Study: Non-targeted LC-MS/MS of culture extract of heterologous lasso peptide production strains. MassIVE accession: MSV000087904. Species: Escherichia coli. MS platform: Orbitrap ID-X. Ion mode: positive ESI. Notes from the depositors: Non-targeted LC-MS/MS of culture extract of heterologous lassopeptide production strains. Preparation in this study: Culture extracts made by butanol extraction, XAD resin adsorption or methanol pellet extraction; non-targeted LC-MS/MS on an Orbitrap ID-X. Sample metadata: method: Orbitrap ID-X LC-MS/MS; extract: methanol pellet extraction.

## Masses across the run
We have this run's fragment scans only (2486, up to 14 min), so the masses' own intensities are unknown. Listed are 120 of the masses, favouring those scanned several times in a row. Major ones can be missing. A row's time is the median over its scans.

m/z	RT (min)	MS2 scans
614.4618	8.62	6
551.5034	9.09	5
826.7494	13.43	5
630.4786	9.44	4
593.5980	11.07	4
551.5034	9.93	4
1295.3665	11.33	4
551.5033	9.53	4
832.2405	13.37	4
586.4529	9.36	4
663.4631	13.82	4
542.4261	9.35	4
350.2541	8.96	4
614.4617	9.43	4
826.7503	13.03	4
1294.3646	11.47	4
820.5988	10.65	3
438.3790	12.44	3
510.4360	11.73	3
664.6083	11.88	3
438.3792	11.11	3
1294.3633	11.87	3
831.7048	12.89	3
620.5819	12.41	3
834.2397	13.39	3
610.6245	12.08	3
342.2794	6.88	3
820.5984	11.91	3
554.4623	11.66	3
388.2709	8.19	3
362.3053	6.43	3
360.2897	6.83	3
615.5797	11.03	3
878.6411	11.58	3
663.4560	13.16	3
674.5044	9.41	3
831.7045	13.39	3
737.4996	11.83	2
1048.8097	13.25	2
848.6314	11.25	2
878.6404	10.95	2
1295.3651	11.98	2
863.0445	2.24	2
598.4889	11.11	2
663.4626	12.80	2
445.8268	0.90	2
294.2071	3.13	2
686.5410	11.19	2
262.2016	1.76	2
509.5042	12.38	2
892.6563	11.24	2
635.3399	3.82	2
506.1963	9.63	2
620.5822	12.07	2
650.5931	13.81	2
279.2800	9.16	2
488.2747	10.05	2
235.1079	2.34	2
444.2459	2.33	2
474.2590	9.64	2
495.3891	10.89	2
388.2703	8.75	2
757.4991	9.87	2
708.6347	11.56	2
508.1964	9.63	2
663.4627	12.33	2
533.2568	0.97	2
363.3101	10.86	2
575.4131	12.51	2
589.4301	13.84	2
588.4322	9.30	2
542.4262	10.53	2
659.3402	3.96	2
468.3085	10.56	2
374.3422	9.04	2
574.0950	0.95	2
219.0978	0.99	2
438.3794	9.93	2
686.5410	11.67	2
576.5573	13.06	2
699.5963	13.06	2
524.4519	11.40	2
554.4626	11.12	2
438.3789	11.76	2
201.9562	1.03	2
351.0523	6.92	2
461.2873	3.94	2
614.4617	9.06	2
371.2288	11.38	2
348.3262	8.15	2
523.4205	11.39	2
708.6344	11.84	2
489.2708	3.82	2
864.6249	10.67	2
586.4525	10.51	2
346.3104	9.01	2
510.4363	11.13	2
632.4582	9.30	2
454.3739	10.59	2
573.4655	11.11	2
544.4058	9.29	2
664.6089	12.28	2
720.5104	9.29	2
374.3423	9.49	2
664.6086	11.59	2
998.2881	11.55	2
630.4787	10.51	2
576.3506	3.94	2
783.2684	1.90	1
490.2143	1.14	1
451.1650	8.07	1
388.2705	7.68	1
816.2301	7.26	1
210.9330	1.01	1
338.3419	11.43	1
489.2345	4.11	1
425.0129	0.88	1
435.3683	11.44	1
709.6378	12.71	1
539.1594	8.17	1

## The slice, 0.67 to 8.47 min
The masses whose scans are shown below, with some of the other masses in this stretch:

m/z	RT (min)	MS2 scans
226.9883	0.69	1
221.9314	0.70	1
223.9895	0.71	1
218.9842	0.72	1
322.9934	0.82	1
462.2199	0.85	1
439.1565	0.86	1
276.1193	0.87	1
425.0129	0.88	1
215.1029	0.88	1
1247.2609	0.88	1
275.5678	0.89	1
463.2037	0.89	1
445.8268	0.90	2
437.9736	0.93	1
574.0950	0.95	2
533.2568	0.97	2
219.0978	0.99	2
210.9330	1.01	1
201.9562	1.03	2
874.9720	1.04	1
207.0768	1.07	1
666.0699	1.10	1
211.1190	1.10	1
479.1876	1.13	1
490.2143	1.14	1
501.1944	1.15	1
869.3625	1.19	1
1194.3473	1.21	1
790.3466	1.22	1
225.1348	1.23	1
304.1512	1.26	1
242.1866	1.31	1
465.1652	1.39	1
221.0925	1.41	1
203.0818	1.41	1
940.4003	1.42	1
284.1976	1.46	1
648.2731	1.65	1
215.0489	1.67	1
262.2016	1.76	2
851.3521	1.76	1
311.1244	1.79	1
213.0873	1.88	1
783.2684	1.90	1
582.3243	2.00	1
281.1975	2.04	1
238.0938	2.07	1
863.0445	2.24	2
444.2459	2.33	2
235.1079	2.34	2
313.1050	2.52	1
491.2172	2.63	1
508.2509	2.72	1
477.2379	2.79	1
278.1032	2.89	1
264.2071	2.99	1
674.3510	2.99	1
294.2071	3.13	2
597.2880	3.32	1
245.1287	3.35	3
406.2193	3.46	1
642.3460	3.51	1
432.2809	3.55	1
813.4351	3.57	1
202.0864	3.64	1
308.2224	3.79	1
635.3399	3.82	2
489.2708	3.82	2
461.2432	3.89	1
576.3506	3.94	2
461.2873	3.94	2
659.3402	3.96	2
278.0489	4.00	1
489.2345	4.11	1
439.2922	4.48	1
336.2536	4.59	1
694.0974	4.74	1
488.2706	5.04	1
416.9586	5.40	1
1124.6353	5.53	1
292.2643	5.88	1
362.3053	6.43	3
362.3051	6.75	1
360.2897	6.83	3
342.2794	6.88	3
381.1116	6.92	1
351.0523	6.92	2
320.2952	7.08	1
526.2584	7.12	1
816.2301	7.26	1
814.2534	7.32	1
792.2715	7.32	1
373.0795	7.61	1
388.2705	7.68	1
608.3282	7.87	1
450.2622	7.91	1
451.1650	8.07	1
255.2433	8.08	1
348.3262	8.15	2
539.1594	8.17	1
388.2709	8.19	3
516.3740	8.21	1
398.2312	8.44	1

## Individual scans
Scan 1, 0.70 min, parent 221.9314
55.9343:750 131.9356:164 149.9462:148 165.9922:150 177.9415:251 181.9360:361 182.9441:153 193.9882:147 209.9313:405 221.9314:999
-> Likely inorganic or metal-containing ion.

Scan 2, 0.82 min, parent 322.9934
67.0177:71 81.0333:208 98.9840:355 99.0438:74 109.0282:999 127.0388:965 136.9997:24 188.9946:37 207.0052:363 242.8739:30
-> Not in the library, but it fragments like Inositol 3,4-bisphosphate (O=P(O)(O)OC1C(O)C(O)C(O)C(O)C1OP(=O)(O)O) offset by -18.0106 = -H2O. (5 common, 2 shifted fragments) That gives C6H13O11P2+. The scaffold is a hypothesis.
Assigned peaks:
81.0333 = C5H5O+
98.9840 = H4O4P+
99.0438 = C5H7O2+
109.0282 = C6H5O2+
127.0388 = C6H7O3+

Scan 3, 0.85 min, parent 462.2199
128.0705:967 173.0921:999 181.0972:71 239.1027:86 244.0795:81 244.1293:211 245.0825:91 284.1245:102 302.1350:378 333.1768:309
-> C18H32N5O9+; most likely C18H31N5O9 as [M+H]+. No structure assigned.
Possible structures for C18H31N5O9 [M+H]+ (probability):
CC(NC(=O)C(C)NC(=O)C(CCCC(N)C(=O)O)NC(=O)CCC(N)C(=O)O)C(=O)O (in silico) 9%
Ala-gamma-Glu-meso-Dap-Ala, CC(N)C(=O)NC(CCC(=O)NC(CCCC(N)C(=O)O)C(=O)NC(C)C(=O)O)C(=O)O 5%
other 86%
Assigned peaks:
128.0705 = C6H10NO2+
173.0921 = C7H13N2O3+
181.0972 = C9H13N2O2+
239.1027 = C11H15N2O4+
244.1293 = C10H18N3O4+
245.0825 = C15H9N4+
284.1245 = C12H18N3O5+
302.1350 = C12H20N3O6+
333.1768 = C13H25N4O6+

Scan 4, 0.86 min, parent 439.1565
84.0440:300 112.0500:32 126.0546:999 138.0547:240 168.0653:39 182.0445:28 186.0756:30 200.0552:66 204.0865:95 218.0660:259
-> C16H27N2O12+; most likely C16H26N2O12 as [M+H]+. No structure assigned. Class: Organooxygen compounds.
Assigned peaks:
84.0440 = C4H6NO+
126.0546 = C6H8NO2+
138.0547 = C7H8NO2+
200.0552 = C8H10NO5+
204.0865 = C8H14NO5+
218.0660 = C8H12NO6+

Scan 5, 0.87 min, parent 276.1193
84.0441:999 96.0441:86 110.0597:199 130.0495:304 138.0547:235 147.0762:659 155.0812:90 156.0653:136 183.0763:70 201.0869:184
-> Ion formula C10H18N3O6+; adduct and structure open. Class: Carboxylic acids and derivatives.
Assigned peaks:
84.0441 = C4H6NO+
96.0441 = C5H6NO+
110.0597 = C6H8NO+
130.0495 = C5H8NO3+
138.0547 = C7H8NO2+
147.0762 = C5H11N2O3+
155.0812 = C7H11N2O2+
156.0653 = C7H10NO3+
183.0763 = C8H11N2O3+ (loss of C2H7NO3)
201.0869 = C8H13N2O4+ (loss of C2H5NO2)

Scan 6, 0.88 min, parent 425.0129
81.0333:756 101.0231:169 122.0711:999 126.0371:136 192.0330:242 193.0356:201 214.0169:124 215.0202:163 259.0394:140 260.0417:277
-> Best ion formula, uncertain: C10H16N2NaO11P2+.
Assigned peaks:
81.0333 = C5H5O+

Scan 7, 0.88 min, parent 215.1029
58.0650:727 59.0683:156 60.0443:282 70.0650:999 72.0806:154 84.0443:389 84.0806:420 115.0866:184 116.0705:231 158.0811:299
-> Ion formula C9H15N2O4+; adduct and structure open.
Assigned peaks:
58.0650 = C3H8N+
60.0443 = C2H6NO+
70.0650 = C4H8N+
72.0806 = C4H10N+
84.0443 = C4H6NO+
84.0806 = C5H10N+
115.0866 = C5H11N2O+
116.0705 = C5H10NO2+ (loss of C4H5NO2)
158.0811 = C7H12NO3+ (loss of C2H3NO)

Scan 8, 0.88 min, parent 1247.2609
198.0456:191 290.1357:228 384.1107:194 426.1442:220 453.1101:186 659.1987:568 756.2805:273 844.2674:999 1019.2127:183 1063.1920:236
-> Not annotated.

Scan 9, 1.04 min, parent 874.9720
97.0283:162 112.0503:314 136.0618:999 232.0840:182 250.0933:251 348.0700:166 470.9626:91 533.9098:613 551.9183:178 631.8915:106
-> Low-mass fragments fit 136.0618 C5H6N5+, 112.0503 C4H6N3O+, 97.0283 C5H5O2+. Possible markers: 136.0618 (protonated adenine).

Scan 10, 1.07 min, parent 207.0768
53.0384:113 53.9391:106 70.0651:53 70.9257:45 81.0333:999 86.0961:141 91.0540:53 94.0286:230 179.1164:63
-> Ion formula C10H11N2O3+; adduct and structure open.
Assigned peaks:
53.0384 = C4H5+
70.0651 = C4H8N+
81.0333 = C5H5O+
91.0540 = C7H7+
94.0286 = C5H4NO+

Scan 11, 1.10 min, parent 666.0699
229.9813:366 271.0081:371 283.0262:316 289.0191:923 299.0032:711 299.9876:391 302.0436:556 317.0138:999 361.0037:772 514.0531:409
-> Not annotated.

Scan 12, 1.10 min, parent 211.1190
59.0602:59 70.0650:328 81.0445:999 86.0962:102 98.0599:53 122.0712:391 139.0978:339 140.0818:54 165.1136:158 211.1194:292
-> C9H15N4O2+; most likely C9H14N4O2 as [M+H]+. No structure assigned.
Possible structures for C9H14N4O2 [M+H]+ (probability):
Cc1ncc(CNC(=O)C(C)O)c(N)n1 (in silico) 19%
other 81%
Assigned peaks:
59.0602 = C2H7N2+
70.0650 = C4H8N+
81.0445 = C4H5N2+
86.0962 = C5H12N+
98.0599 = C5H8NO+
122.0712 = C6H8N3+ (loss of C3H7NO2)
139.0978 = C6H11N4+ (loss of C3H4O2)
140.0818 = C6H10N3O+ (loss of C3H5NO)
165.1136 = C8H13N4+ (loss of CH2O2)
211.1194 = C9H15N4O2+ precursor

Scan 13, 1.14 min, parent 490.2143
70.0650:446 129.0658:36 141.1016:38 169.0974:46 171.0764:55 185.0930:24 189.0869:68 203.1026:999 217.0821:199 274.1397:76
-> C19H32N5O10+; most likely C19H31N5O10 as [M+H]+. No structure assigned.
Assigned peaks:
70.0650 = C4H8N+
169.0974 = C8H13N2O2+
171.0764 = C7H11N2O3+
189.0869 = C7H13N2O4+
203.1026 = C8H15N2O4+
217.0821 = C8H13N2O5+
274.1397 = C11H20N3O5+

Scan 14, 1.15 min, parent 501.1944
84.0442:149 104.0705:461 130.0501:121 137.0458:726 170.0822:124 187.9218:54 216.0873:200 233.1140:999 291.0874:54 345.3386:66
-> Low-mass fragments fit 137.0458 C5H5N4O+, 130.0501 C5H8NO3+, 104.0705 C4H10NO2+, 84.0442 C4H6NO+.

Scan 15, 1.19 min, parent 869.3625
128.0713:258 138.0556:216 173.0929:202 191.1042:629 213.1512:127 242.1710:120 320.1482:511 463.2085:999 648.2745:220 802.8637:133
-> Likely (NAG)(NAM)-Aem, CC(=O)NC1C(OC2C(CO)OC(O)C(NC(C)=O)C2OC(C)C(=O)NC(C)C(=O)NC(CCC(=O)NC(CCCC(N)C(=O)O)C(=O)O)C(=O)O)OC(CO)C(O)C1O or a close isomer (C34H56N6O20, [M+H]+).
Possible structures for C34H56N6O20 [M+H]+ (probability):
(NAG)(NAM)-Aem, CC(=O)NC1C(OC2C(CO)OC(O)C(NC(C)=O)C2OC(C)C(=O)NC(C)C(=O)NC(CCC(=O)NC(CCCC(N)C(=O)O)C(=O)O)C(=O)O)OC(CO)C(O)C1O 24%
CC(=O)NC1C(OC2C(CO)OC(O)C(NC(C)=O)C2OC(C)C(=O)NC(C)C(=O)NC(CCC(=O)O)C(=O)NC(CCCC(N)C(=O)O)C(=O)O)OC(CO)C(O)C1O 3%
other 73%
Assigned peaks:
128.0713 = C6H10NO2+
138.0556 = C7H8NO2+
191.1042 = C8H11N6+
213.1512 = C15H19N+•
320.1482 = C17H22NO5+
648.2745 = C31H42N3O12+

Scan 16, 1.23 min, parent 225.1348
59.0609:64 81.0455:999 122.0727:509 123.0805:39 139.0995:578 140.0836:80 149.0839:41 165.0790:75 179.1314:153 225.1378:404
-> C10H17N4O2+; most likely C10H16N4O2 as [M+H]+. No structure assigned. Class: Diazines.
Possible structures for C10H16N4O2 [M+H]+ (probability):
CCC(O)C(=O)NCc1cnc(C)nc1N (in silico) 15%
other 85%
Assigned peaks:
59.0609 = C2H7N2+
81.0455 = C4H5N2+
122.0727 = C8H10O+•

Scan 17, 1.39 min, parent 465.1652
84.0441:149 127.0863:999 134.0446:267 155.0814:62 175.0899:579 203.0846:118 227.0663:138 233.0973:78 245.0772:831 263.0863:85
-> C17H29N4O9S+; most likely C17H28N4O9S as [M+H]+. No structure assigned.
Possible structures for C17H28N4O9S [M+H]+ (probability):
CSCCC(NC(=O)C(C)N)C(=O)NC(CCC(=O)O)C(=O)NC(CC(=O)O)C(=O)O (in silico) 18%
other 82%
Assigned peaks:
84.0441 = C4H6NO+
127.0863 = C6H11N2O+
134.0446 = C4H8NO4+
155.0814 = C7H11N2O2+
175.0899 = C7H15N2OS+
227.0663 = C9H11N2O5+
245.0772 = C9H13N2O6+
263.0863 = C9H15N2O7+

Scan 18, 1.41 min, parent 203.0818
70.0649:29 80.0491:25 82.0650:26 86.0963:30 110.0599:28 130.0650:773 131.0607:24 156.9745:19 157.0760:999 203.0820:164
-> Ion formula C11H11N2O2+; adduct and structure open.
Possible structures for C11H10N2O2 [M+H]+ (probability):
Imino-tryptophan, N=C(Cc1c[nH]c2ccccc12)C(=O)O 11%
other 89%
Assigned peaks:
130.0650 = C9H8N+ (loss of C2H3NO2)
157.0760 = C10H9N2+ (loss of CH2O2)
203.0820 = C11H11N2O2+ precursor

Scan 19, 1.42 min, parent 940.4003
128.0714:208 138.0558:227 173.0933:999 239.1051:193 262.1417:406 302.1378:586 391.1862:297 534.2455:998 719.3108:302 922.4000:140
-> C37H61N7O21, [M+H]+: (NAG)(NAM)-AemA or an isomer (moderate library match). CC(=O)NC1C(OC2C(CO)OC(O)C(NC(C)=O)C2OC(C)C(=O)NC(C)C(=O)NC(CCC(=O)NC(CCCC(N)C(=O)O)C(=O)NC(C)C(=O)O)C(=O)O)OC(CO)C(O)C1O.
Assigned peaks:
128.0714 = C6H10NO2+
239.1051 = C14H13N3O+•
302.1378 = C17H20NO4+

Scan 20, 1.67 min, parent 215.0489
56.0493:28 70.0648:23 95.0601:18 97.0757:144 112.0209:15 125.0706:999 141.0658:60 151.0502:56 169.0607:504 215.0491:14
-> Best ion formula, uncertain: C8H11N2O3S+.
Assigned peaks:
97.0757 = C5H9N2+
125.0706 = C6H9N2O+ (loss of C2H2O2S)
141.0658 = C6H9N2O2+ (loss of C2H2OS)
151.0502 = C7H7N2O2+ (loss of CH4OS)
169.0607 = C7H9N2O3+ (loss of CH2S)
215.0491 = C8H11N2O3S+ precursor

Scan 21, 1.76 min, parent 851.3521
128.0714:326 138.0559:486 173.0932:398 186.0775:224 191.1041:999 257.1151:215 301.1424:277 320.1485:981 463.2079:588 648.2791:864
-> C34H55N6O19+; most likely C34H54N6O19 as [M+H]+. No structure assigned.
Possible structures for C34H54N6O19 [M+H]+ (probability):
(NAG)(anNAM)-Aem, CC(=O)NC1C(OC2C3COC(O3)C(NC(C)=O)C2OC(C)C(=O)NC(C)C(=O)NC(CCC(=O)NC(CCCC(N)C(=O)O)C(=O)O)C(=O)O)OC(CO)C(O)C1O 6%
CC(=O)NC1C(OC2C3COC(O3)C(NC(C)=O)C2OC(C)C(=O)NC(C)C(=O)NC(CCC(=O)O)C(=O)NC(CCCC(N)C(=O)O)C(=O)O)OC(CO)C(O)C1O 5%
other 89%
Assigned peaks:
128.0714 = C6H10NO2+
186.0775 = C9H8N5+
191.1041 = C8H11N6+
257.1151 = C12H13N6O+
301.1424 = C18H21O4+
320.1485 = C17H22NO5+

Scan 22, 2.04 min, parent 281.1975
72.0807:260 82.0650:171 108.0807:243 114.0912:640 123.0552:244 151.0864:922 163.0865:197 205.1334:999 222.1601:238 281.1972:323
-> C14H25N4O2+; most likely C14H24N4O2 as [M+H]+. No structure assigned.
Assigned peaks:
72.0807 = C4H10N+
82.0650 = C5H8N+
108.0807 = C7H10N+
114.0912 = C6H12NO+
123.0552 = C6H7N2O+
151.0864 = C8H11N2O+
163.0865 = C9H11N2O+
205.1334 = C12H17N2O+ (loss of C2H8N2O)
222.1601 = C12H20N3O+ (loss of C2H5NO)
281.1972 = C14H25N4O2+ precursor

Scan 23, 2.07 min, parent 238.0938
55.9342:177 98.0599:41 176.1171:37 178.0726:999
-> C9H12N5O3+; most likely C9H11N5O3 as [M+H]+. No structure assigned.
Assigned peaks:
98.0599 = C5H8NO+
178.0726 = C7H8N5O+ (loss of C2H4O2)

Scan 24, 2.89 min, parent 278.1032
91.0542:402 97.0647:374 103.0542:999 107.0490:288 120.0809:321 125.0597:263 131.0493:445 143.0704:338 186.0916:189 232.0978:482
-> C14H16NO5+; most likely C14H15NO5 as [M+H]+. No structure assigned.
Possible structures for C14H15NO5 [M+H]+ (probability):
O=C(O)C1CC(=O)N(C(Cc2ccccc2)C(=O)O)C1 10%
O=C(O)C1CCC(=O)N1C(Cc1ccccc1)C(=O)O (in silico) 10%
other 80%
Assigned peaks:
91.0542 = C7H7+
97.0647 = C6H9O+
103.0542 = C8H7+
107.0490 = C7H7O+
120.0809 = C8H10N+
125.0597 = C7H9O2+
131.0493 = C9H7O+
143.0704 = C7H11O3+
186.0916 = C12H12NO+ (loss of C2H4O4)

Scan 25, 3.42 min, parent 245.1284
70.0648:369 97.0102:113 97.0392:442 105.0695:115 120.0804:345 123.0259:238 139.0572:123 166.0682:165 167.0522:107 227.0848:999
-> Ion formula C14H17N2O2+; adduct and structure open. Some main peaks are unassigned, so the spectrum may be mixed.

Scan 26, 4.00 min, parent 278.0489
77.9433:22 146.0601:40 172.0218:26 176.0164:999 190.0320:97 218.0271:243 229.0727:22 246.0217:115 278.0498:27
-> Best ion formula, uncertain: C13H12NO4S+.
Assigned peaks:
176.0164 = C9H6NOS+
190.0320 = C10H8NOS+ (loss of C3H4O3)
218.0271 = C11H8NO2S+ (loss of C2H4O2)
246.0217 = C12H8NO3S+ (loss of CH4O)
278.0498 = C13H12NO4S+ precursor

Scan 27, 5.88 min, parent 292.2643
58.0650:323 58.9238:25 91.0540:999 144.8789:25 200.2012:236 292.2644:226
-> C19H34NO+; most likely C19H34NO as [M]+. No structure assigned.
Possible structures for C19H34NO [M]+ (probability):
C[N+](C)(CCCCCCCCCCO)Cc1ccccc1 (in silico) 22%
other 78%
Assigned peaks:
58.0650 = C3H8N+
91.0540 = C7H7+
200.2012 = C12H26NO+ (loss of C7H8)
292.2644 = C19H34NO+ precursor

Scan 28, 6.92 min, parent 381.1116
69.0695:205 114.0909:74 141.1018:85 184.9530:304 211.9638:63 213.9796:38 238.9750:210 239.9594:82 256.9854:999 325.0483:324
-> Losses from the precursor: C4H8 to 325.0483. Low-mass fragments fit 141.1018 C7H13N2O+, 114.0909 C6H12NO+, 69.0695 C5H9+.

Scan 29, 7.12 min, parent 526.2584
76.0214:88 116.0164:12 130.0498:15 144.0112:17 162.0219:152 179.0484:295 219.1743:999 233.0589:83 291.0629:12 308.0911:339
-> C25H40N3O7S+; most likely C25H39N3O7S as [M+H]+. No structure assigned.
Assigned peaks:
76.0214 = C2H6NS+
162.0219 = C5H8NO3S+
219.1743 = C15H23O+
308.0911 = C10H18N3O6S+

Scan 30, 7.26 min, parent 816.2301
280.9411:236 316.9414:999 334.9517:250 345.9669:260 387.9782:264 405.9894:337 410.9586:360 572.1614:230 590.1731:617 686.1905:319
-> No confident match or formula.

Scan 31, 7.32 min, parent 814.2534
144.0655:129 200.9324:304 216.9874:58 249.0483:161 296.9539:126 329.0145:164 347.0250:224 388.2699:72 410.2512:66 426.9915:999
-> [M+Na]+ of C29H51N3O18P2; a weak lead is UDP-3-O-[(3R)-3-hydroxytetradecanoyl]-glucosamine, CCCCCCCCCCCC(O)CC(=O)OC1C(N)C(OP(=O)(O)OP(=O)(O)OCC2OC(n3ccc(=O)[nH]c3=O)C(O)C2O)OC(CO)C1O or something close to it. Another ion of the same compound would help confirm this.
Assigned peaks:
216.9874 = C5H7NaO6P+
410.2512 = C20H37NNaO6+

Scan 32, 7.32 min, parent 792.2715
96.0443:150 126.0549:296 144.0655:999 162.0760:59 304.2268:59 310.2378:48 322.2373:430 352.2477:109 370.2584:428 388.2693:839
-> Elutes with scan 31, and the two masses fit one molecule, C29H51N3O18P2, as [M+Na]+ there and [M+H]+ here. [M+H]+ of C29H51N3O18P2; a weak lead is UDP-3-O-[(3R)-3-hydroxytetradecanoyl]-glucosamine, CCCCCCCCCCCC(O)CC(=O)OC1C(N)C(OP(=O)(O)OP(=O)(O)OCC2OC(n3ccc(=O)[nH]c3=O)C(O)C2O)OC(CO)C1O or something close to it.
Assigned peaks:
96.0443 = C5H6NO+
126.0549 = C6H8NO2+
144.0655 = C6H10NO3+
162.0760 = C6H12NO4+
304.2268 = C19H30NO2+
310.2378 = C18H32NO3+
322.2373 = C19H32NO3+
352.2477 = C20H34NO4+
370.2584 = C20H36NO5+
388.2693 = C20H38NO6+

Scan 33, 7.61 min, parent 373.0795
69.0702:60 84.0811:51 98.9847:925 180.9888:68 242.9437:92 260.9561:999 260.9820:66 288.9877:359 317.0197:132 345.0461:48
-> Low-mass fragments fit 84.0811 C5H10N+, 69.0702 C5H9+.

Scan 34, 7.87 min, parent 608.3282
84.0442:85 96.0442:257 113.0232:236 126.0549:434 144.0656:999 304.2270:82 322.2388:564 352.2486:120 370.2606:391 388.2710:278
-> Best ion formula, uncertain: C28H50NO13+.
Assigned peaks:
84.0442 = C4H6NO+
96.0442 = C5H6NO+
113.0232 = C5H5O3+
126.0549 = C6H8NO2+
144.0656 = C6H10NO3+
304.2270 = C19H30NO2+
352.2486 = C20H34NO4+

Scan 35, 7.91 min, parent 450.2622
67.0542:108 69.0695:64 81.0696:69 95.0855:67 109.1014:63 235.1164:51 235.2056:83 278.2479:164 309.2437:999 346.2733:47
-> Level 3: LPE 16:2 | C21H40NO7P | [M+H]+. Double-bond position and branching are not determined.
Assigned peaks:
67.0542 = C5H7+
69.0695 = C5H9+
81.0696 = C6H9+
95.0855 = C7H11+
109.1014 = C8H13+
235.2056 = C16H27O+
278.2479 = C18H32NO+

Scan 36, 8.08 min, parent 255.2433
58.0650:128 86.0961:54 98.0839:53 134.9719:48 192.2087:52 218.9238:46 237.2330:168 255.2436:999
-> Best ion formula, uncertain: C15H31N2O+.
Assigned peaks:
58.0650 = C3H8N+
86.0961 = C5H12N+
237.2330 = C15H29N2+ (loss of H2O)
255.2436 = C15H31N2O+ precursor

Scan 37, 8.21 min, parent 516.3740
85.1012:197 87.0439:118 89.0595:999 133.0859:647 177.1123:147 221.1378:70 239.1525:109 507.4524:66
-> C24H54NO10+; most likely C24H50O10 as [M+NH4]+. No structure assigned.
Possible structures for C24H50O10 [M+NH4]+ (probability):
CCCCCCOCCOCCOCCOCCOCCOCCOCCOCCOCCO 47%
CCC(C)CCOCCOCCOCCOCCOCCOCCOCCOCCOCCO (in silico) 3%
other 50%
Assigned peaks:
85.1012 = C6H13+
87.0439 = C4H7O2+
89.0595 = C4H9O2+
177.1123 = C8H17O4+
221.1378 = C10H21O5+

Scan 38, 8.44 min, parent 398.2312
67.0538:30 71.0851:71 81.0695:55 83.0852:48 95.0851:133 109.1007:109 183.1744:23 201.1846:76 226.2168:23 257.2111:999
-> Level 3: LPE 12:0 | C17H36NO7P | [M+H]+.
Assigned peaks:
71.0851 = C5H11+
81.0695 = C6H9+
83.0852 = C6H11+
95.0851 = C7H11+
109.1007 = C8H13+
201.1846 = C12H25O2+
257.2111 = C15H29O3+

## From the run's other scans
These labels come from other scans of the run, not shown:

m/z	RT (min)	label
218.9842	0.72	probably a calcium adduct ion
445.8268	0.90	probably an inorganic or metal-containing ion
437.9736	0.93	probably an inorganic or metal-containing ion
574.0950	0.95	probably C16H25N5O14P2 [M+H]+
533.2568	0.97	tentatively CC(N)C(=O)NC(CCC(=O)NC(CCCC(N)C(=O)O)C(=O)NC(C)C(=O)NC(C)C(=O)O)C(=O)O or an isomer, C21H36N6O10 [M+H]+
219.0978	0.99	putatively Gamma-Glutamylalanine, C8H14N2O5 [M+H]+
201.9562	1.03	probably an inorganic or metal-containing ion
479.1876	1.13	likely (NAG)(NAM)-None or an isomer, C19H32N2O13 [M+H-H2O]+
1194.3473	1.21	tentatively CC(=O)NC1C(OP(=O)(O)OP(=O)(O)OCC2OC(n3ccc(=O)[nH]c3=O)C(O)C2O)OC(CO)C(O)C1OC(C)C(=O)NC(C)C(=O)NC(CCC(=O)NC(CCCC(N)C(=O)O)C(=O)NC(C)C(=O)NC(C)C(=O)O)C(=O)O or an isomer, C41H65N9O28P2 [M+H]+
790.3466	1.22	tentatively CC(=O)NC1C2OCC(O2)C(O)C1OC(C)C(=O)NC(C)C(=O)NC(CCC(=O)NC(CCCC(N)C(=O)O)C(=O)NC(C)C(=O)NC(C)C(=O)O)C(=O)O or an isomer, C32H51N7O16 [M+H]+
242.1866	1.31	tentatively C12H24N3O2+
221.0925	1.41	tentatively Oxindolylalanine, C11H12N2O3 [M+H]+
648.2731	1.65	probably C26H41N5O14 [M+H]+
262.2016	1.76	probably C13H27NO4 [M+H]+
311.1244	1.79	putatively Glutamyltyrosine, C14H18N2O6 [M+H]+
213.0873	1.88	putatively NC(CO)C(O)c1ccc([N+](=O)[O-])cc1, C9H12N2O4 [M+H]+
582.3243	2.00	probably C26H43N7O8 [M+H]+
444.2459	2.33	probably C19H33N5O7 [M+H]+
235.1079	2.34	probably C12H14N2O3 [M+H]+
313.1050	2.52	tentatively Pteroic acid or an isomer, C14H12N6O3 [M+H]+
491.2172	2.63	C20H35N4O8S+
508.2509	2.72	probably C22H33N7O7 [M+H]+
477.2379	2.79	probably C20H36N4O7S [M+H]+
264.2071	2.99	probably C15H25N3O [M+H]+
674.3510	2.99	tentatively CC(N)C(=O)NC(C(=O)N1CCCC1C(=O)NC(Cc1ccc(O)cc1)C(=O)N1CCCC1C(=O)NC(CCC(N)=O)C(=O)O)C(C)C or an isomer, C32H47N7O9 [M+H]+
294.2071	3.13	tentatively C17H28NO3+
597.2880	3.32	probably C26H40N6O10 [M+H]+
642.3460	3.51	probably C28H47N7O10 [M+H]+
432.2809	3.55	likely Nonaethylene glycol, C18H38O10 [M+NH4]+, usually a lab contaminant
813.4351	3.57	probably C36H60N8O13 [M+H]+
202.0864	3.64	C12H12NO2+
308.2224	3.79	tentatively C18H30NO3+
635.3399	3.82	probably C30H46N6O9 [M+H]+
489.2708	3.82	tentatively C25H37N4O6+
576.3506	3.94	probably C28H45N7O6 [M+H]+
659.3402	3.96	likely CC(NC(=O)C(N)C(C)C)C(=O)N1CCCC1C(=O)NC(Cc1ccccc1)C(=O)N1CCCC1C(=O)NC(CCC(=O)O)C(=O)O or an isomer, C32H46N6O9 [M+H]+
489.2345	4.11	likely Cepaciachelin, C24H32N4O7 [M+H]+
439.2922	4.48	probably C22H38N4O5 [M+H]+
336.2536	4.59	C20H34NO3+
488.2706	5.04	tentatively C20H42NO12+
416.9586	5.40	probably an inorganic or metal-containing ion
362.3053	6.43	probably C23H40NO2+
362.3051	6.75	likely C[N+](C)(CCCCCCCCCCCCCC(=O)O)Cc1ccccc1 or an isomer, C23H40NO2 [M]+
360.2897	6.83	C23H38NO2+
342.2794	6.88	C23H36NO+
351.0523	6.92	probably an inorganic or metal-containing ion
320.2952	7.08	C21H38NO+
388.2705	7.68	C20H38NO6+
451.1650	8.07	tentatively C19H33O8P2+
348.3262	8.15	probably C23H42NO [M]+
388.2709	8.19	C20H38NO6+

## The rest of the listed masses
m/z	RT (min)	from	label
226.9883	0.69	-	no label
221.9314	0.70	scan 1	probably an inorganic or metal-containing ion
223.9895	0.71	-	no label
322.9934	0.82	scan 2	C6H13O11P2+
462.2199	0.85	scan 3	probably C18H31N5O9 [M+H]+
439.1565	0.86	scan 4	probably C16H26N2O12 [M+H]+
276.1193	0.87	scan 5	C10H18N3O6+
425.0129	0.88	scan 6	tentatively C10H16N2NaO11P2+
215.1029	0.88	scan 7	C9H15N2O4+
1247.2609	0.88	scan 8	no label
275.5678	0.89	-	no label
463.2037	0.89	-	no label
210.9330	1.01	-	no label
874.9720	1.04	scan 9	no label
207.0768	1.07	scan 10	C10H11N2O3+
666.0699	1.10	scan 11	no label
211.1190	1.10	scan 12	probably C9H14N4O2 [M+H]+
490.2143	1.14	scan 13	probably C19H31N5O10 [M+H]+
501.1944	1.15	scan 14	no label
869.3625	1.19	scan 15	likely (NAG)(NAM)-Aem or an isomer, C34H56N6O20 [M+H]+
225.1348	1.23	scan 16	probably C10H16N4O2 [M+H]+
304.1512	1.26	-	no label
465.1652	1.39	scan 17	probably C17H28N4O9S [M+H]+
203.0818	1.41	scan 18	C11H11N2O2+
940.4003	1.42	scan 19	tentatively (NAG)(NAM)-AemA or an isomer, C37H61N7O21 [M+H]+
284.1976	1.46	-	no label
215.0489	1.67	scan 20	tentatively C8H11N2O3S+
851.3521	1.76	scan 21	probably C34H54N6O19 [M+H]+
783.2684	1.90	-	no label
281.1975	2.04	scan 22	probably C14H24N4O2 [M+H]+
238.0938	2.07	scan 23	probably C9H11N5O3 [M+H]+
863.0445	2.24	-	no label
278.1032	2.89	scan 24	probably C14H15NO5 [M+H]+
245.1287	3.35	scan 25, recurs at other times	probably C14H17N2O2+ (the spectrum may be mixed) (perhaps background, or a peak's tail)
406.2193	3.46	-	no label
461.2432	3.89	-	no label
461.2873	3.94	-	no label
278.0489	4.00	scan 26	tentatively C13H12NO4S+
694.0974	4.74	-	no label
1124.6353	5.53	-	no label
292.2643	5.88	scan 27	probably C19H34NO [M]+
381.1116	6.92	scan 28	no label
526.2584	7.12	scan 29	probably C25H39N3O7S [M+H]+
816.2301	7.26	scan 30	no label
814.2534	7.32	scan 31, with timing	probably [M+Na]+ of the molecule that gives 792.2715 (C29H51N3O18P2)
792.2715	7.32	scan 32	tentatively UDP-3-O-[(3R)-3-hydroxytetradecanoyl]-glucosamine or an isomer, C29H51N3O18P2 [M+H]+
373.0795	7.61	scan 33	no label
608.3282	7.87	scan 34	tentatively C28H50NO13+
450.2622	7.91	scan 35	LPE 16:2, C21H40NO7P [M+H]+
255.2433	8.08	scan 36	tentatively C15H31N2O+
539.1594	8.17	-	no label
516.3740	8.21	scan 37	probably C24H50O10 [M+NH4]+
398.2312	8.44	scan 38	LPE 12:0, C17H36NO7P [M+H]+

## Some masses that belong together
- At 7.32 min, 2 masses probably come from one molecule, tentatively UDP-3-O-[(3R)-3-hydroxytetradecanoyl]-glucosamine or an isomer (C29H51N3O18P2): 792.2715 [M+H]+ and 814.2534 [M+Na]+.